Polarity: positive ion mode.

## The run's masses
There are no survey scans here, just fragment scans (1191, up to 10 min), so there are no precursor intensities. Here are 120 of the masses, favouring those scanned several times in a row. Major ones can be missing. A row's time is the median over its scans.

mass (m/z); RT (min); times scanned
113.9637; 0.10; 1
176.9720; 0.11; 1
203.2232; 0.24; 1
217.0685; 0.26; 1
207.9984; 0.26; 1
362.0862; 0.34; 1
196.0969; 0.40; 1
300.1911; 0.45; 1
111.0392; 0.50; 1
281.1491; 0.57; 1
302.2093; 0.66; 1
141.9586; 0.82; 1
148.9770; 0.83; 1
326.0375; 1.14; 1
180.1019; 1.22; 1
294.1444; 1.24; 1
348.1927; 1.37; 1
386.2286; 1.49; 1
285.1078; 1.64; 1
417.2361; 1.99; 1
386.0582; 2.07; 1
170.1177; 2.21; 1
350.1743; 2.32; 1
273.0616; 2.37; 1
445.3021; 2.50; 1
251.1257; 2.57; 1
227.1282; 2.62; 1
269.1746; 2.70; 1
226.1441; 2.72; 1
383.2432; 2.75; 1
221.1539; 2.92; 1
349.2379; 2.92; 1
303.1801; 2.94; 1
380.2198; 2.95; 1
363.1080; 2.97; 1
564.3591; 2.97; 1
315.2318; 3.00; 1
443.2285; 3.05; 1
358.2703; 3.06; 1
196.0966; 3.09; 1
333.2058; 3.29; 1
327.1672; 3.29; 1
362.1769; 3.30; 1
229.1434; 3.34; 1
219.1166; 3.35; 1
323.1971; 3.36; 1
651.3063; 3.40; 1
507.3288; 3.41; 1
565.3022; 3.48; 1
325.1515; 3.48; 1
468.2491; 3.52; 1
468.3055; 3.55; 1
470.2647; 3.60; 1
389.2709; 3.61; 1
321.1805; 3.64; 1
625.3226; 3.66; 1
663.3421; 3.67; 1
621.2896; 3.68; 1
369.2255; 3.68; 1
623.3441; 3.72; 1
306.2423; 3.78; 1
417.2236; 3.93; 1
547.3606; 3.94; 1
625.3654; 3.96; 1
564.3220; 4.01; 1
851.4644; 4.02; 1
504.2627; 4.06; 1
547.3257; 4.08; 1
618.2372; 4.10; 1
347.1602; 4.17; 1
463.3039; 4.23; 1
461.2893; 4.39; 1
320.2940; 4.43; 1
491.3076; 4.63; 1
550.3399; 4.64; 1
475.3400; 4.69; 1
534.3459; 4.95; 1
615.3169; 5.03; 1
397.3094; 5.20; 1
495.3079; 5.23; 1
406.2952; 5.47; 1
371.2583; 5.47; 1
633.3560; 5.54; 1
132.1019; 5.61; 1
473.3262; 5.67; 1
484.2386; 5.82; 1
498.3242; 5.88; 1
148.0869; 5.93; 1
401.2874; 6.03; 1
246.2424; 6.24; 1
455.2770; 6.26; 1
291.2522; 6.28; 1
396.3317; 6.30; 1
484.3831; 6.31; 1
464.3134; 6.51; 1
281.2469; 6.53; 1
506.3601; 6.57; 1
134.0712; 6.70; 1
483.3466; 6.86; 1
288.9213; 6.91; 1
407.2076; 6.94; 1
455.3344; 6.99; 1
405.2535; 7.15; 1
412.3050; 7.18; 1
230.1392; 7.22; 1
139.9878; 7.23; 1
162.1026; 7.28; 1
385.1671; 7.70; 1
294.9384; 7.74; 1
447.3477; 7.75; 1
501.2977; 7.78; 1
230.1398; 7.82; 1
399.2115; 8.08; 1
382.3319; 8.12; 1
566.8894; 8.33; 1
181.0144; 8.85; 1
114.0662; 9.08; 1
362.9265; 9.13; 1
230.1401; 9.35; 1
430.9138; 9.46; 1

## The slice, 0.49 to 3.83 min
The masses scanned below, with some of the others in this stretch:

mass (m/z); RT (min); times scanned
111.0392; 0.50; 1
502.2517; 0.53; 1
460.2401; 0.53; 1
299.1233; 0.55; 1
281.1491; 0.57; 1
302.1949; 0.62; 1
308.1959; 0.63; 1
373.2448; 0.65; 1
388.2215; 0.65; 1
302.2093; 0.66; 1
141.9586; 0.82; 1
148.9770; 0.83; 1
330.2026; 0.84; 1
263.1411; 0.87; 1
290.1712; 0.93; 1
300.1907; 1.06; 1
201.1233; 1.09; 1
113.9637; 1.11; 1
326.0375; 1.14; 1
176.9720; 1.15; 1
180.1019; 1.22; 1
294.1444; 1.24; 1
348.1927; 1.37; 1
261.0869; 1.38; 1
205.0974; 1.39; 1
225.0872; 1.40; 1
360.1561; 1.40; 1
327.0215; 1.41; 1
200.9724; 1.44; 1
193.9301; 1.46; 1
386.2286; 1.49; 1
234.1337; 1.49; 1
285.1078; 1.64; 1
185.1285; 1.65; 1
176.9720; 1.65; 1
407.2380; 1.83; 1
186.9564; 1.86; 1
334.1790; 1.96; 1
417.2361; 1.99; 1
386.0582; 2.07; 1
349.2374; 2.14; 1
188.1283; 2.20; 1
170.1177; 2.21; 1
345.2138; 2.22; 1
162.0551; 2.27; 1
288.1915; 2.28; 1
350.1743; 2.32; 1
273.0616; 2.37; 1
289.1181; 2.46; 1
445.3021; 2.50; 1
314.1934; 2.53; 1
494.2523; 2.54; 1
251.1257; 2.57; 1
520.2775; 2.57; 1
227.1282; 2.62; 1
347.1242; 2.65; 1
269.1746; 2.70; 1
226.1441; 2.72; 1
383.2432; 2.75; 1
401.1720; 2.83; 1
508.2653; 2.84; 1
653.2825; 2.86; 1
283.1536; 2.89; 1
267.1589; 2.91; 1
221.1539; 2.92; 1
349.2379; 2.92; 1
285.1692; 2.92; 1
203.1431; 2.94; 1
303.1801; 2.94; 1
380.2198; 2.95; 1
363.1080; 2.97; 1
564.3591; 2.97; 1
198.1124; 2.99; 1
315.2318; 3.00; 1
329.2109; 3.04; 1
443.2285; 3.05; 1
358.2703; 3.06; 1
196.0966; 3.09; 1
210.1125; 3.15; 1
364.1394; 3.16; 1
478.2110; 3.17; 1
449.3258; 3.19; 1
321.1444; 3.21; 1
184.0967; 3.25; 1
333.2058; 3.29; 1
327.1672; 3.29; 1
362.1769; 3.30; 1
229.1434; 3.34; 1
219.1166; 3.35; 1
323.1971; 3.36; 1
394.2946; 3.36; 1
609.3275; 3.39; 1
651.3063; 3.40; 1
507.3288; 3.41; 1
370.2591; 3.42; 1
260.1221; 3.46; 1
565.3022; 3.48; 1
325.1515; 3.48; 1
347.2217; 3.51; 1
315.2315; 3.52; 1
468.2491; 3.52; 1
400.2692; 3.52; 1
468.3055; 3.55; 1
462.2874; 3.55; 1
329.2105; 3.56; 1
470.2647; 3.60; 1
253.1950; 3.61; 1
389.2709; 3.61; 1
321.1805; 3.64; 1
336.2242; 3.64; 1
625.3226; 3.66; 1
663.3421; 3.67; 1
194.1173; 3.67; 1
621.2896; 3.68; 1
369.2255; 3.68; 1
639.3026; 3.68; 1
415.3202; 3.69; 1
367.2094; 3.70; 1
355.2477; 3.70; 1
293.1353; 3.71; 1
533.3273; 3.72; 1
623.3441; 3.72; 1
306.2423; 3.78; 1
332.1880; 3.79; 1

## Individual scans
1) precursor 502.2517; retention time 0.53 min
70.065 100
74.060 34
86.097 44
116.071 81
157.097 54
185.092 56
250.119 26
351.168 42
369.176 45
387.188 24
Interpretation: Low-mass fragments fit 116.071 C5H10NO2+, 86.097 C5H12N+, 74.060 C3H8NO+, 70.065 C4H8N+. Often a marker: 86.097 (leucine or isoleucine immonium), 70.065 (proline immonium); isomers are possible.

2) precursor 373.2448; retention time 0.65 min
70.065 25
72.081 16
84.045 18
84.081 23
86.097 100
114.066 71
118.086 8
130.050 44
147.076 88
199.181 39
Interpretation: [M+H]+ of C17H32N4O5; a weak lead is Ile-Ile-Gln, CCC(C)C(N)C(=O)NC(C(=O)NC(CCC(N)=O)C(=O)O)C(C)CC or something close to it. Estimated probability 0.52.
Structure candidates for C17H32N4O5 [M+H]+, most likely first:
- Ile-Ile-Gln, CCC(C)C(N)C(=O)NC(C(=O)NC(CCC(N)=O)C(=O)O)C(C)CC (12%)
- Ile-Leu-Gln, CCC(C)C(N)C(=O)NC(CC(C)C)C(=O)NC(CCC(N)=O)C(=O)O (4%)
- Leu-Leu-Gln, CC(C)CC(N)C(=O)NC(CC(C)C)C(=O)NC(CCC(N)=O)C(=O)O (3%)
- not listed (81%)
Annotated peaks:
- 199.181 C11H23N2O+
- 147.076 C5H11N2O3+
- 130.050 C5H8NO3+
- 118.086 C5H12NO2+
- 114.066 C4H8N3O+
- 86.097 C5H12N+
- 84.081 C5H10N+
- 84.045 C4H6NO+
- 72.081 C4H10N+
- 70.065 C4H8N+

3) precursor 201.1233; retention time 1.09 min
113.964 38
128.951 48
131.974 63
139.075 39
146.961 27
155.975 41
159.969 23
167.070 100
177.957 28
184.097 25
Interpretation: Ion formula probably C9H17N2O3+. Some main peaks are unassigned, so the spectrum may be mixed.

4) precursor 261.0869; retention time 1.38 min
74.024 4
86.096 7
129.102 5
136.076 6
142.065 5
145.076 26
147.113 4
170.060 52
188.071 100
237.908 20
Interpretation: Likely O=C(O)C1Cc2c([nH]c3ccccc23)C(C(=O)O)N1 (C13H12N2O4, [M+H]+). Estimated probability 0.71.
Structure candidates for C13H12N2O4 [M+H]+, most likely first:
- O=C(O)C1Cc2c([nH]c3ccccc23)C(C(=O)O)N1 (71%)
- not listed (29%)
Annotated peaks:
- 188.071 C11H10NO2+ (loss of C2H3NO2)
- 170.060 C11H8NO+ (loss of C2H5NO3)
- 145.076 C9H9N2+
- 142.065 C10H8N+
- 136.076 C8H10NO+
- 74.024 C2H4NO2+

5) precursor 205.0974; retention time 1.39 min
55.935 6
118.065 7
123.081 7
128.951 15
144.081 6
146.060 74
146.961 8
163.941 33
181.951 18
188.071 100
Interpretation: [M+H]+ of C11H12N2O2; a weak lead is Tryptophan, NC(Cc1c[nH]c2ccccc12)C(=O)O or something close to it. This scan alone may not settle the call. Estimated probability 0.66.
Structure candidates for C11H12N2O2 [M+H]+, most likely first:
- Tryptophan, NC(Cc1c[nH]c2ccccc12)C(=O)O (46%)
- not listed (54%)
Annotated peaks:
- 188.071 C11H10NO2+ (loss of NH3)
- 146.060 C9H8NO+ (loss of C2H5NO)
- 144.081 C10H10N+ (loss of CH3NO2)
- 123.081 C8H11O+ (loss of C3H2N2O)
- 118.065 C8H8N+ (loss of C3H5NO2)

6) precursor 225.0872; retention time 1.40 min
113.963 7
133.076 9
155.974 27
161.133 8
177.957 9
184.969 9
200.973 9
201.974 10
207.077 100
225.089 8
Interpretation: Likely formula C10H12N2O4 ([M+H]+, ion C10H13N2O4+). This scan alone may not settle the call. Estimated probability 0.84.
Annotated peaks:
- 225.089 C10H13N2O4+ (precursor)
- 207.077 C10H11N2O3+ (loss of H2O)
- 133.076 C8H9N2+ (loss of C2H4O4)

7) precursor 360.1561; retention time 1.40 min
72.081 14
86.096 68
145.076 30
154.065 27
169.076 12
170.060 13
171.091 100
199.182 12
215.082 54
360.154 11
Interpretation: Likely formula C18H21N3O5 ([M+H]+, ion C18H22N3O5+). Estimated probability 0.89.
Structure candidates for C18H21N3O5 [M+H]+, most likely first:
- CC(C)C(NC(=O)C1Cc2c([nH]c3ccccc23)C(C(=O)O)N1)C(=O)O (in silico) (10%)
- not listed (90%)
Annotated peaks:
- 360.154 C18H22N3O5+ (precursor)
- 215.082 C12H11N2O2+
- 171.091 C11H11N2+
- 170.060 C11H8NO+
- 169.076 C11H9N2+
- 154.065 C11H8N+
- 145.076 C9H9N2+
- 86.096 C5H12N+
- 72.081 C4H10N+

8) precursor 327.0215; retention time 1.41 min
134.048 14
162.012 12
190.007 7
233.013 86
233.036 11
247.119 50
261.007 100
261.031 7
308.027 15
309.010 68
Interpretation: Ion formula probably C11H11N4O4S2+. Estimated probability 0.61.
Structure candidates for C11H10N4O4S2 [M+H]+, most likely first:
- Hirudonucleodisulfide b, CSc1c(C(O)CO)sc2nc3[nH]c(=O)[nH]c(=O)c3nc12 (24%)
- not listed (76%)
Annotated peaks:
- 233.013 C9H5N4O2S+ (loss of C2H6O2S)
- 162.012 C7H4N3S+
- 134.048 C7H6N2O+•

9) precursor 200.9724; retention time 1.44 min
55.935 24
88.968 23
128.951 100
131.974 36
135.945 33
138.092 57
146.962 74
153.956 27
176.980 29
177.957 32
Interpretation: Reads as iron adduct ion (FeC5H7NO4+). This scan alone may not settle the call. Estimated probability 0.95.

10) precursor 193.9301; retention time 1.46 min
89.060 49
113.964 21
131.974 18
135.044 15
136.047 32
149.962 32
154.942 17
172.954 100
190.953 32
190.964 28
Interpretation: Likely inorganic or metal-containing ion. Estimated probability 0.80.

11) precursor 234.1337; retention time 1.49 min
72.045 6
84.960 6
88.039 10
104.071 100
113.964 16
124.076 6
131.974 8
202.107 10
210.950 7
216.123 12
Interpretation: Tentatively Methyl pantothenate, COC(=O)CCNC(=O)C(O)C(C)(C)CO (C10H19NO5, [M+H]+). Estimated probability 0.62.
Structure candidates for C10H19NO5 [M+H]+, most likely first:
- Methyl pantothenate, COC(=O)CCNC(=O)C(O)C(C)(C)CO (62%)
- not listed (38%)
Annotated peaks:
- 216.123 C10H18NO4+ (loss of H2O)
- 202.107 C9H16NO4+ (loss of CH4O)
- 124.076 C7H10NO+
- 104.071 C4H10NO2+
- 88.039 C3H6NO2+
- 72.045 C3H6NO+

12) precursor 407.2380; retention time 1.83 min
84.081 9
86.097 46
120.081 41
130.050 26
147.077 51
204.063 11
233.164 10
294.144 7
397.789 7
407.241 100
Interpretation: Low-mass fragments fit 147.077 C5H11N2O3+, 130.050 C5H8NO3+, 120.081 C8H10N+, 86.097 C5H12N+, 84.081 C5H10N+. Often a marker: 120.081 (phenylalanine immonium), 86.097 (leucine or isoleucine immonium), 84.081 (lysine or pipecolate immonium); isomers are possible.

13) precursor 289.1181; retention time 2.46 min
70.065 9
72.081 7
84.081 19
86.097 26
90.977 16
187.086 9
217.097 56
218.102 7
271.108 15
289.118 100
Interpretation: Ion formula C15H17N2O4+; adduct and structure open. Estimated probability 0.92.
Annotated peaks:
- 289.118 C15H17N2O4+ (precursor)
- 271.108 C15H15N2O3+ (loss of H2O)
- 217.097 C12H13N2O2+ (loss of C3H4O2)
- 187.086 C11H11N2O+
- 86.097 C5H12N+
- 84.081 C5H10N+
- 72.081 C4H10N+
- 70.065 C4H8N+

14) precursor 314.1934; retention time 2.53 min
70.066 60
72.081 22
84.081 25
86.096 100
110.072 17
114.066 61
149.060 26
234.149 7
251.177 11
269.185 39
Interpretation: Low-mass fragments fit 114.066 C4H8N3O+, 86.096 C5H12N+, 84.081 C5H10N+, 72.081 C4H10N+, 70.066 C4H8N+. Often a marker: 86.096 (leucine or isoleucine immonium), 84.081 (lysine or pipecolate immonium), 70.066 (proline immonium); isomers are possible.

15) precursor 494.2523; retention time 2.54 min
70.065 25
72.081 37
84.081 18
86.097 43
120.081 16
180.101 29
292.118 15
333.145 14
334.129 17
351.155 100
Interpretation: Ion formula probably C24H36N3O8+. Estimated probability 0.59.
Annotated peaks:
- 351.155 C17H23N2O6+
- 334.129 C17H20NO6+
- 333.145 C17H21N2O5+
- 292.118 C15H18NO5+
- 180.101 C10H14NO2+
- 120.081 C8H10N+
- 86.097 C5H12N+
- 84.081 C5H10N+
- 72.081 C4H10N+
- 70.065 C4H8N+

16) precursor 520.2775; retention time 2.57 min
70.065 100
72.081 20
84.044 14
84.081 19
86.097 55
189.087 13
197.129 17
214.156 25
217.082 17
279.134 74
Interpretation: Ion formula C25H38N5O7+; adduct and structure open. Estimated probability 1.00.
Annotated peaks:
- 279.134 C14H19N2O4+
- 217.082 C8H13N2O5+
- 214.156 C10H20N3O2+
- 197.129 C10H17N2O2+
- 189.087 C7H13N2O4+
- 86.097 C5H12N+
- 84.081 C5H10N+
- 84.044 C4H6NO+
- 72.081 C4H10N+
- 70.065 C4H8N+

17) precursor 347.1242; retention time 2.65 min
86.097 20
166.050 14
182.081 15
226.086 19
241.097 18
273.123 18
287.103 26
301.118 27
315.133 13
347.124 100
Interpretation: Likely formula C17H18N2O6 ([M+H]+, ion C17H19N2O6+). Estimated probability 0.82.
Structure candidates for C17H18N2O6 [M+H]+, most likely first:
- O=Cc1cc(CCC(=O)O)c(Cc2[nH]c(C=O)cc2CCC(=O)O)[nH]1 (18%)
- Cc1c(C=O)[nH]c(Cc2[nH]c(C=O)c(C)c2C(=O)O)c1CCC(=O)O (in silico) (4%)
- not listed (78%)
Annotated peaks:
- 347.124 C17H19N2O6+ (precursor)
- 301.118 C16H17N2O4+ (loss of CH2O2)
- 287.103 C15H15N2O4+ (loss of C2H4O2)
- 273.123 C15H17N2O3+ (loss of C2H2O3)
- 241.097 C14H13N2O2+
- 226.086 C14H12NO2+
- 182.081 C9H12NO3+
- 166.050 C8H8NO3+
- 86.097 C5H12N+

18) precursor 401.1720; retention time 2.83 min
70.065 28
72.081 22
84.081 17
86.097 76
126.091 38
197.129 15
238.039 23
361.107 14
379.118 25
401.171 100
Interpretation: Low-mass fragments fit 126.091 C7H12NO+, 86.097 C5H12N+, 84.081 C5H10N+, 72.081 C4H10N+, 70.065 C4H8N+. Often a marker: 86.097 (leucine or isoleucine immonium), 84.081 (lysine or pipecolate immonium), 70.065 (proline immonium); isomers are possible. Ranked ion formulas (unconfirmed): C21H25N2O6+, score 0.13.

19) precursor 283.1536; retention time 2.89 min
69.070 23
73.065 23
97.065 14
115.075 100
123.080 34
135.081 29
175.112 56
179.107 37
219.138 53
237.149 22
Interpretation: Ion formula C15H23O5+; adduct and structure open. Estimated probability 1.00.
Annotated peaks:
- 237.149 C14H21O3+ (loss of CH2O2)
- 219.138 C14H19O2+ (loss of CH2O2 + H2O)
- 179.107 C11H15O2+
- 175.112 C12H15O+
- 135.081 C9H11O+
- 123.080 C8H11O+
- 115.075 C6H11O2+
- 97.065 C6H9O+
- 73.065 C4H9O+
- 69.070 C5H9+

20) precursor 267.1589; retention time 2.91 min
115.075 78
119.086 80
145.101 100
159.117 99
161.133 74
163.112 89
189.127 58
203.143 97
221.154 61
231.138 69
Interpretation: Ion formula C15H23O4+; adduct and structure open. Estimated probability 1.00.
Annotated peaks:
- 231.138 C15H19O2+ (loss of 2 H2O)
- 221.154 C14H21O2+ (loss of CH2O2)
- 203.143 C14H19O+ (loss of CH2O2 + H2O)
- 189.127 C13H17O+ (loss of C2H6O3)
- 163.112 C11H15O+
- 161.133 C12H17+
- 159.117 C12H15+
- 145.101 C11H13+
- 119.086 C9H11+
- 115.075 C6H11O2+

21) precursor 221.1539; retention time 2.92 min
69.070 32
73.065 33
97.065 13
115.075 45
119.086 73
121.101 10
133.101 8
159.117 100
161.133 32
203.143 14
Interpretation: Ion formula C14H21O2+; adduct and structure open. Estimated probability 1.00.
Annotated peaks:
- 203.143 C14H19O+ (loss of H2O)
- 161.133 C12H17+ (loss of C2H4O2)
- 159.117 C12H15+ (loss of C2H6O2)
- 133.101 C10H13+ (loss of C4H8O2)
- 121.101 C9H13+
- 119.086 C9H11+
- 115.075 C6H11O2+
- 97.065 C6H9O+
- 73.065 C4H9O+
- 69.070 C5H9+

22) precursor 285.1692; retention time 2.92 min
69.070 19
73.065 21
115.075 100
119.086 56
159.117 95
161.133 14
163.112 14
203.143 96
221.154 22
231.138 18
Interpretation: Ion formula C15H25O5+; adduct and structure open. Estimated probability 0.99.
Annotated peaks:
- 231.138 C15H19O2+ (loss of 3 H2O)
- 221.154 C14H21O2+ (loss of CH2O2 + H2O)
- 203.143 C14H19O+
- 163.112 C11H15O+
- 161.133 C12H17+
- 159.117 C12H15+
- 119.086 C9H11+
- 115.075 C6H11O2+
- 73.065 C4H9O+
- 69.070 C5H9+

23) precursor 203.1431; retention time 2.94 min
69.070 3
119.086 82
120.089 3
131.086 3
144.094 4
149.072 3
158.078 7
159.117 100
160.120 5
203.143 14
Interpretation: Ion formula C14H19O+; adduct and structure open. Estimated probability 0.99.
Annotated peaks:
- 203.143 C14H19O+ (precursor)
- 159.117 C12H15+ (loss of C2H4O)
- 119.086 C9H11+ (loss of C5H8O)

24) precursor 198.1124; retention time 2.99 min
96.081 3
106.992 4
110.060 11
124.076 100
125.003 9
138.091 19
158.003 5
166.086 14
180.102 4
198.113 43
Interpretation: Likely formula C10H15NO3 ([M+H]+, ion C10H16NO3+). Estimated probability 0.72.
Annotated peaks:
- 198.113 C10H16NO3+ (precursor)
- 166.086 C9H12NO2+ (loss of CH4O)
- 138.091 C8H12NO+ (loss of C2H4O2)
- 124.076 C7H10NO+ (loss of C3H6O2)
- 110.060 C6H8NO+ (loss of C4H8O2)

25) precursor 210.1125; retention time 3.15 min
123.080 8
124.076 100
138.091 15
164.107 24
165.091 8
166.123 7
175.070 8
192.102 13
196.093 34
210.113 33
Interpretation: Likely formula C11H15NO3 ([M+H]+, ion C11H16NO3+). Estimated probability 0.75.
Annotated peaks:
- 210.113 C11H16NO3+ (precursor)
- 192.102 C11H14NO2+ (loss of H2O)
- 166.123 C10H16NO+ (loss of CO2)
- 165.091 C10H13O2+ (loss of CH3NO)
- 164.107 C10H14NO+ (loss of CH2O2)
- 138.091 C8H12NO+ (loss of C3H4O2)
- 124.076 C7H10NO+ (loss of C4H6O2)
- 123.080 C8H11O+ (loss of C3H5NO2)

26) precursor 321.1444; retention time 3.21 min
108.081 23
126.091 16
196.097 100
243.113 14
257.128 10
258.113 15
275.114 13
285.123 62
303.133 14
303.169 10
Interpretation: Ion formula probably C16H21N2O5+. Estimated probability 0.81.
Annotated peaks:
- 303.133 C16H19N2O4+ (loss of H2O)
- 285.123 C16H17N2O3+ (loss of 2 H2O)
- 258.113 C15H16NO3+ (loss of CH5NO2)
- 257.128 C15H17N2O2+ (loss of CH2O2 + H2O)
- 243.113 C14H15N2O2+ (loss of C2H6O3)
- 196.097 C10H14NO3+
- 126.091 C7H12NO+
- 108.081 C7H10N+

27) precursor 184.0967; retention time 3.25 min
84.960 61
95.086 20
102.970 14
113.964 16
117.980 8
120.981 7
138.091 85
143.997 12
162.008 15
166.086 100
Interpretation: Likely formula C9H13NO3 ([M+H]+, ion C9H14NO3+). Estimated probability 0.96.
Annotated peaks:
- 166.086 C9H12NO2+ (loss of H2O)
- 138.091 C8H12NO+ (loss of CH2O2)
- 95.086 C7H11+ (loss of C2H3NO3)

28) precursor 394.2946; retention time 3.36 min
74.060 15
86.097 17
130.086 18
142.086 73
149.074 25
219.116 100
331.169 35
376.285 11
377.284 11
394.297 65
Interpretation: Ion formula probably C23H40NO4+. This scan alone may not settle the call.

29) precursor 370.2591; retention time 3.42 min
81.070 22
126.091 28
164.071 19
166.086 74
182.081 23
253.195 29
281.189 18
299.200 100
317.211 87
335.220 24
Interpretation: Ion formula C20H36NO5+; adduct and structure open. Estimated probability 1.00.
Annotated peaks:
- 317.211 C20H29O3+ (loss of 2 H2O + NH3)
- 299.200 C20H27O2+
- 253.195 C19H25+
- 182.081 C9H12NO3+
- 166.086 C9H12NO2+
- 164.071 C9H10NO2+
- 81.070 C6H9+

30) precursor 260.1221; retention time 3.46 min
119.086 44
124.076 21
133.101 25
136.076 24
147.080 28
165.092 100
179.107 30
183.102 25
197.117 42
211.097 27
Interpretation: Low-mass fragments fit 133.101 C10H13+, 119.086 C9H11+.

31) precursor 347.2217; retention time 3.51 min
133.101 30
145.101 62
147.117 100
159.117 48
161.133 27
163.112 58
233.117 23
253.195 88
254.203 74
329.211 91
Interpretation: Level 3: related to the [M+H-H2O]+ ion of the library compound, CC1(C(=O)O)CCCC2(C)C1CCC13CC(CCC21)C1(CO)OC31, with +CH2O (+30.0106 Da). That gives C21H31O4+. Treat the relationship as a lead only.
Annotated peaks:
- 329.211 C21H29O3+ (loss of H2O)
- 254.203 C19H26+•
- 253.195 C19H25+ (loss of C2H6O4)
- 163.112 C11H15O+
- 159.117 C12H15+
- 147.117 C11H15+
- 145.101 C11H13+
- 133.101 C10H13+

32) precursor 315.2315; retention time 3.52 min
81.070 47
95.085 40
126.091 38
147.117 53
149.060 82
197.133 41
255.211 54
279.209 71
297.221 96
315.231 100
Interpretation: Ion formula C21H31O2+; adduct and structure open. Estimated probability 1.00.
Structure candidates, most likely first:
- 17alpha-hydroxypregnenolone, CC(=O)C1(O)CCC2C3CC=C4CC(O)CCC4(C)C3CCC21C as [M+H-H2O]+ (27%)
- 16-Dehydropregnenolone, CC(=O)C1=CCC2C3CC=C4CC(O)CCC4(C)C3CCC12C as [M+H]+ (21%)
- CC(=O)C1CCC2C3CC=C4CC(O)CCC4(C)C3CC(O)C12C as [M+H-H2O]+ (7%)
- CC(=O)C1=CCC2C3C(O)CC4CC(O)CCC4(C)C3CCC12C as [M+H-H2O]+ (6%)
- 16alpha-hydroxypregnenolone, CC(=O)C1C(O)CC2C3CC=C4CC(O)CCC4(C)C3CCC21C as [M+H-H2O]+ (5%)
- not listed (34%)
Annotated peaks:
- 315.231 C21H31O2+ (precursor)
- 297.221 C21H29O+ (loss of H2O)
- 255.211 C19H27+ (loss of C2H4O2)
- 197.133 C15H17+
- 149.060 C9H9O2+
- 147.117 C11H15+
- 95.085 C7H11+
- 81.070 C6H9+

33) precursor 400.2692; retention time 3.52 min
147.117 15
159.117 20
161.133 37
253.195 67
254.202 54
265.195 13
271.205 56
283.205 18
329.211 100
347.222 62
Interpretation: [M+NH4]+ of C21H34O6; a weak lead is CC12CCC(O)CC1CCC1C2C(O)CC2(C)C1CCC2(O)C(O)C(=O)O or something close to it. Estimated probability 0.52.
Structure candidates for C21H34O6 [M+NH4]+, most likely first:
- CC12CCC(O)CC1CCC1C2C(O)CC2(C)C1CCC2(O)C(O)C(=O)O (25%)
- not listed (75%)
Annotated peaks:
- 347.222 C21H31O4+ (loss of 2 H2O + NH3)
- 329.211 C21H29O3+
- 283.205 C20H27O+
- 271.205 C19H27O+
- 265.195 C20H25+
- 254.202 C19H26+•
- 253.195 C19H25+
- 161.133 C12H17+
- 159.117 C12H15+
- 147.117 C11H15+

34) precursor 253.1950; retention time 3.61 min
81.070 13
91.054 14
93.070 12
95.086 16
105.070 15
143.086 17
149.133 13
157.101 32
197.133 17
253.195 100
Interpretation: Ion formula C19H25+; adduct and structure open. Estimated probability 1.00.
Annotated peaks:
- 253.195 C19H25+ (precursor)
- 197.133 C15H17+ (loss of C4H8)
- 157.101 C12H13+ (loss of C7H12)
- 149.133 C11H17+
- 143.086 C11H11+
- 105.070 C8H9+
- 95.086 C7H11+
- 93.070 C7H9+
- 91.054 C7H7+
- 81.070 C6H9+

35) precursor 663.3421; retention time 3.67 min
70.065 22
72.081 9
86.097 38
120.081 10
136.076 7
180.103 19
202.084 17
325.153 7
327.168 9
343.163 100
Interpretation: Low-mass fragments fit 136.076 C8H10NO+, 120.081 C8H10N+, 86.097 C5H12N+, 72.081 C4H10N+, 70.065 C4H8N+. Often a marker: 86.097 (leucine or isoleucine immonium), 70.065 (proline immonium); isomers are possible.

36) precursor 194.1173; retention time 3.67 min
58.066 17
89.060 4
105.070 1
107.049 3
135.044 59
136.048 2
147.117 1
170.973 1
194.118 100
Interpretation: Tentatively (4-carboxyphenyl)methyl-trimethylazanium, C[N+](C)(C)Cc1ccc(C(=O)O)cc1 (C11H16NO2, [M]+). Estimated probability 0.58.
Structure candidates for C11H16NO2 [M]+, most likely first:
- (4-carboxyphenyl)methyl-trimethylazanium, C[N+](C)(C)Cc1ccc(C(=O)O)cc1 (58%)
- (3-carboxyphenyl)methyl-trimethylazanium, C[N+](C)(C)Cc1cccc(C(=O)O)c1 (6%)
- not listed (36%)
Annotated peaks:
- 194.118 C11H16NO2+ (precursor)
- 135.044 C8H7O2+ (loss of C3H9N)
- 107.049 C7H7O+ (loss of C4H9NO)
- 58.066 C3H8N+

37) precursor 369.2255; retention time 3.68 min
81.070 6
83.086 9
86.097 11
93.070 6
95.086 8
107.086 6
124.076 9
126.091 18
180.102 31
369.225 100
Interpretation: Low-mass fragments fit 126.091 C7H12NO+, 124.076 C7H10NO+, 107.086 C8H11+, 95.086 C7H11+, 93.070 C7H9+, 86.097 C5H12N+, 83.086 C6H11+, 81.070 C6H9+. Often a marker: 86.097 (leucine or isoleucine immonium); isomers are possible.

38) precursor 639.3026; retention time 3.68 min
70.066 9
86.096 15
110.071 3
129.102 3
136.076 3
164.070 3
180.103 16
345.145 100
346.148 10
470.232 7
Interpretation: Ion formula probably C33H43N4O9+. Another ion of the same compound would help confirm this. Estimated probability 0.65.
Annotated peaks:
- 470.232 C30H32NO4+
- 345.145 C18H21N2O5+
- 180.103 C10H14NO2+
- 86.096 C5H12N+
- 70.066 C4H8N+

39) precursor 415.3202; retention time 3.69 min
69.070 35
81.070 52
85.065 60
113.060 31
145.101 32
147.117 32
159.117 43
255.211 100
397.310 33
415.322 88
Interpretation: Precursor loses H2O to 397.310. Low-mass fragments fit 159.117 C12H15+, 147.117 C11H15+, 145.101 C11H13+, 113.060 C6H9O2+, 85.065 C5H9O+, 81.070 C6H9+, 69.070 C5H9+.

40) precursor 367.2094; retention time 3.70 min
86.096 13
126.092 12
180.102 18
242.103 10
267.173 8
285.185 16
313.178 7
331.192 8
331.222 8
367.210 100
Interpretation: Precursor loses 3 H2O to 313.178. Low-mass fragments fit 126.092 C7H12NO+, 86.096 C5H12N+. Often a marker: 86.096 (leucine or isoleucine immonium); isomers are possible.

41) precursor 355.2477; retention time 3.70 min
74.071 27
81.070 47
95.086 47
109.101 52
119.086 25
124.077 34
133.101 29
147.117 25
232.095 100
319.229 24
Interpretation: Low-mass fragments fit 147.117 C11H15+, 133.101 C10H13+, 119.086 C9H11+, 109.101 C8H13+, 95.086 C7H11+, 81.070 C6H9+, 74.071 C2H8N3+.

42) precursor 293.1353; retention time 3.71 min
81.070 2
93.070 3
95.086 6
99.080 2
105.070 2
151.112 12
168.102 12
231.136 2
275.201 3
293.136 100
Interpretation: Ion formula probably C14H22NaO5+. This scan alone may not settle the call. Estimated probability 0.72.
Annotated peaks:
- 293.136 C14H22NaO5+ (precursor)
- 231.136 C13H20NaO2+ (loss of CH2O3)
- 151.112 C10H15O+
- 105.070 C8H9+
- 99.080 C6H11O+
- 95.086 C7H11+
- 93.070 C7H9+
- 81.070 C6H9+

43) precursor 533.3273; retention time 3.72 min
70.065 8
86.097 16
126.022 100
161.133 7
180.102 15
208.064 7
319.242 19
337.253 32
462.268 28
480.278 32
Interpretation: [M+NH4]+ of C26H45NO7S; a weak lead is taurohyocholic acid, CC(CCC(=O)NCCS(=O)(=O)O)C1CCC2C3C(O)C(O)C4CC(O)CCC4(C)C3CCC12C or something close to it. Estimated probability 0.66.
Structure candidates for C26H45NO7S [M+NH4]+, most likely first:
- taurohyocholic acid, CC(CCC(=O)NCCS(=O)(=O)O)C1CCC2C3C(O)C(O)C4CC(O)CCC4(C)C3CCC12C (19%)
- CC(CCC(=O)NCCS(=O)(=O)O)C1CCC2C3(O)CCC4CC(O)CCC4(C)C3CC(O)C12C (9%)
- not listed (72%)
Annotated peaks:
- 480.278 C26H42NO5S+ (loss of 2 H2O + NH3)
- 462.268 C26H40NO4S+
- 208.064 C7H14NO4S+
- 180.102 C10H14NO2+
- 161.133 C12H17+
- 126.022 C2H8NO3S+
- 86.097 C5H12N+
- 70.065 C4H8N+

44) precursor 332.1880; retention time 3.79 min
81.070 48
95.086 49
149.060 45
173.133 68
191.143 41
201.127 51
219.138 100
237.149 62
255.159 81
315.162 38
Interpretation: Ion formula C16H30NO4S+; adduct and structure open. Estimated probability 0.90.
Annotated peaks:
- 315.162 C16H27O4S+ (loss of NH3)
- 255.159 C14H23O4+ (loss of C2H7NS)
- 237.149 C14H21O3+
- 219.138 C14H19O2+
- 201.127 C14H17O+
- 191.143 C13H19O+
- 173.133 C13H17+
- 149.060 C9H9O2+
- 95.086 C7H11+
- 81.070 C6H9+

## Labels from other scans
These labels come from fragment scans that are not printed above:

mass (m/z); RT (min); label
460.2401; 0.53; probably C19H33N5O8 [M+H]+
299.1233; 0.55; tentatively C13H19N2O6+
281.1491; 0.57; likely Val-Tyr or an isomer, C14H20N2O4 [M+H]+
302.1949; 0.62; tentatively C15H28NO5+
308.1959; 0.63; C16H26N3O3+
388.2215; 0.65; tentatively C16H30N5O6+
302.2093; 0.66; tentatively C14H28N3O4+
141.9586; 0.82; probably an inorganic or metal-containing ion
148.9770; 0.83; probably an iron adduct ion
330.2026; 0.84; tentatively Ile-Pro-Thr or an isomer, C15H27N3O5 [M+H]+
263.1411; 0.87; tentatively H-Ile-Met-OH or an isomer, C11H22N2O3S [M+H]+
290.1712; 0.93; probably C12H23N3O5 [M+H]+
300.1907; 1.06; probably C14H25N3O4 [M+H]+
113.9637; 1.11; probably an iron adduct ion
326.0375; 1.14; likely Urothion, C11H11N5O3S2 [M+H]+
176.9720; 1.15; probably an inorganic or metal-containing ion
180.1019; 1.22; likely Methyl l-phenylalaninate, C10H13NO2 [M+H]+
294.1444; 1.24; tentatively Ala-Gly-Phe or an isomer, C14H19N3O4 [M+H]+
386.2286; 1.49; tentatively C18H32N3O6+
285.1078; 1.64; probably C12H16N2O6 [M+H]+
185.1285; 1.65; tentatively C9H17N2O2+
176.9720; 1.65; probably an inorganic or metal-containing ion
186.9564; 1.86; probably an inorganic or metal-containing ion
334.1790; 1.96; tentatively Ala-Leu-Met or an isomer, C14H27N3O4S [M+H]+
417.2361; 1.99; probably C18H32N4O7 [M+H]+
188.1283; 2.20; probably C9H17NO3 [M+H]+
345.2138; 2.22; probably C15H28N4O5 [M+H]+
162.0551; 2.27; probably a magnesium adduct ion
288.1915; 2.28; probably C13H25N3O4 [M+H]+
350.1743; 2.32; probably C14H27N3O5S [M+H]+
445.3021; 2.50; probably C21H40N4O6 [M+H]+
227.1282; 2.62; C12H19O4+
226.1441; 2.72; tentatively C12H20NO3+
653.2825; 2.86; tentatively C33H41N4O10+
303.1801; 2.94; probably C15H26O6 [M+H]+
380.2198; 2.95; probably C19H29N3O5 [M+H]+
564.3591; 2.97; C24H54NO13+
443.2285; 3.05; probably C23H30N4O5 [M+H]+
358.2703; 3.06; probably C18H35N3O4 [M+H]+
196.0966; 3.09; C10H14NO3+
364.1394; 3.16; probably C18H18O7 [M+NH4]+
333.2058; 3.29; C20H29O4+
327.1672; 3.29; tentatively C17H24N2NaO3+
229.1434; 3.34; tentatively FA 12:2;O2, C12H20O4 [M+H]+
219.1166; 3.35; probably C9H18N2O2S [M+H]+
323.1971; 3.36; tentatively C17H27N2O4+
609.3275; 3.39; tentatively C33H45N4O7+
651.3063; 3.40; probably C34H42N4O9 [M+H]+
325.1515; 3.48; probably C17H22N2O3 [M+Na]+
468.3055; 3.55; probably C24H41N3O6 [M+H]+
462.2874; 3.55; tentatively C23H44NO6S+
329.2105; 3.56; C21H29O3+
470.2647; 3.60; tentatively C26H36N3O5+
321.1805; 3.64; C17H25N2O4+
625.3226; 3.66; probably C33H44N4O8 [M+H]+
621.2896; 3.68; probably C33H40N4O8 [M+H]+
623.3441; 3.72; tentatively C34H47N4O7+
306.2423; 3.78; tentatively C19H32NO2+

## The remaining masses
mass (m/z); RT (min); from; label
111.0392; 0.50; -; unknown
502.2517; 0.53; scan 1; unknown
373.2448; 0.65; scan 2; tentatively Ile-Ile-Gln or an isomer, C17H32N4O5 [M+H]+
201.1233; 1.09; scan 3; tentatively C9H17N2O3+ (the spectrum may be mixed)
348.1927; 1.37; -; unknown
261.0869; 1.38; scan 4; likely O=C(O)C1Cc2c([nH]c3ccccc23)C(C(=O)O)N1, C13H12N2O4 [M+H]+
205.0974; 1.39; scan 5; tentatively Tryptophan or an isomer, C11H12N2O2 [M+H]+
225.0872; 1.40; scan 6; probably C10H12N2O4 [M+H]+
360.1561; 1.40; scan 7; probably C18H21N3O5 [M+H]+
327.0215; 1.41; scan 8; tentatively C11H11N4O4S2+
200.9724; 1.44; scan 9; probably an iron adduct ion
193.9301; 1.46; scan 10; probably an inorganic or metal-containing ion
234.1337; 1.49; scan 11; tentatively Methyl pantothenate, C10H19NO5 [M+H]+
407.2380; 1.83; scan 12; unknown
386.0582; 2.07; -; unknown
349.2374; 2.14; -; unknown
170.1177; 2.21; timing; probably [M+H-H2O]+ of the molecule that gives 188.1283 (C9H17NO3)
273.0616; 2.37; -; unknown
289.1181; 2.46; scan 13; C15H17N2O4+
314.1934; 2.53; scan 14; unknown
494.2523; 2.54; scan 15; tentatively C24H36N3O8+
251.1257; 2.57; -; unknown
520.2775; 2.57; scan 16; C25H38N5O7+
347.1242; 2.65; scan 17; probably C17H18N2O6 [M+H]+
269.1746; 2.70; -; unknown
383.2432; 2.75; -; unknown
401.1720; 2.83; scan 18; unknown
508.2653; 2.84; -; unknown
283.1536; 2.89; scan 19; C15H23O5+
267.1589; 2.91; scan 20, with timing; probably [M+H-2H2O]+ of the molecule that gives 303.1801 (C15H26O6)
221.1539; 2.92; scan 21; C14H21O2+
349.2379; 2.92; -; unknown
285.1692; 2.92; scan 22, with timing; probably [M+H-H2O]+ of the molecule that gives 303.1801 (C15H26O6)
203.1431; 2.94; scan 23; C14H19O+
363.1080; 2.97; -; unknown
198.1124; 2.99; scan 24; probably C10H15NO3 [M+H]+
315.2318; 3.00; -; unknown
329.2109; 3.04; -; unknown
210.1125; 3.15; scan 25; probably C11H15NO3 [M+H]+
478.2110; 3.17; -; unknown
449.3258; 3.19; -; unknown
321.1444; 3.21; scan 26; tentatively C16H21N2O5+
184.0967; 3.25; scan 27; probably C9H13NO3 [M+H]+
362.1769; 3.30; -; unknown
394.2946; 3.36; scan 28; tentatively C23H40NO4+
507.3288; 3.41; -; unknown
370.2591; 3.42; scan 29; C20H36NO5+
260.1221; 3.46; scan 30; unknown
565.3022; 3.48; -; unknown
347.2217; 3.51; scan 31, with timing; probably [M+H-2H2O]+ of the molecule that gives 400.2692 (C21H34O6)
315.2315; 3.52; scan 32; C21H31O2+
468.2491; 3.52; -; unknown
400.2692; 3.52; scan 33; tentatively CC12CCC(O)CC1CCC1C2C(O)CC2(C)C1CCC2(O)C(O)C(=O)O or an isomer, C21H34O6 [M+NH4]+
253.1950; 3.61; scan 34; C19H25+
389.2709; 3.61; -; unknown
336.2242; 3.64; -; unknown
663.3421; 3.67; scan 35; unknown
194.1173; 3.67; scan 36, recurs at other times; tentatively (4-carboxyphenyl)methyl-trimethylazanium, C11H16NO2 [M]+, usually a lab contaminant (perhaps background, or a peak's tail)
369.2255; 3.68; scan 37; unknown
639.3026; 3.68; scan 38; tentatively C33H43N4O9+
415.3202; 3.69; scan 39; unknown
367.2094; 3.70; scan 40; unknown
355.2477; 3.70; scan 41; unknown
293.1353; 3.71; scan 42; tentatively C14H22NaO5+
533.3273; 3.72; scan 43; tentatively taurohyocholic acid or an isomer, C26H45NO7S [M+NH4]+
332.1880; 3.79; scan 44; C16H30NO4S+

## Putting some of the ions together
- At 2.20 min, 2 masses probably come from one molecule, C9H17NO3: 188.1283 [M+H]+ and 170.1177 [M+H-H2O]+.
- At 2.94 min, 3 masses probably come from one molecule, C15H26O6: 303.1801 [M+H]+, 285.1692 [M+H-H2O]+ and 267.1589 [M+H-2H2O]+.
- At 3.52 min, 2 masses probably come from one molecule, tentatively CC12CCC(O)CC1CCC1C2C(O)CC2(C)C1CCC2(O)C(O)C(=O)O or an isomer (C21H34O6): 400.2692 [M+NH4]+ and 347.2217 [M+H-2H2O]+.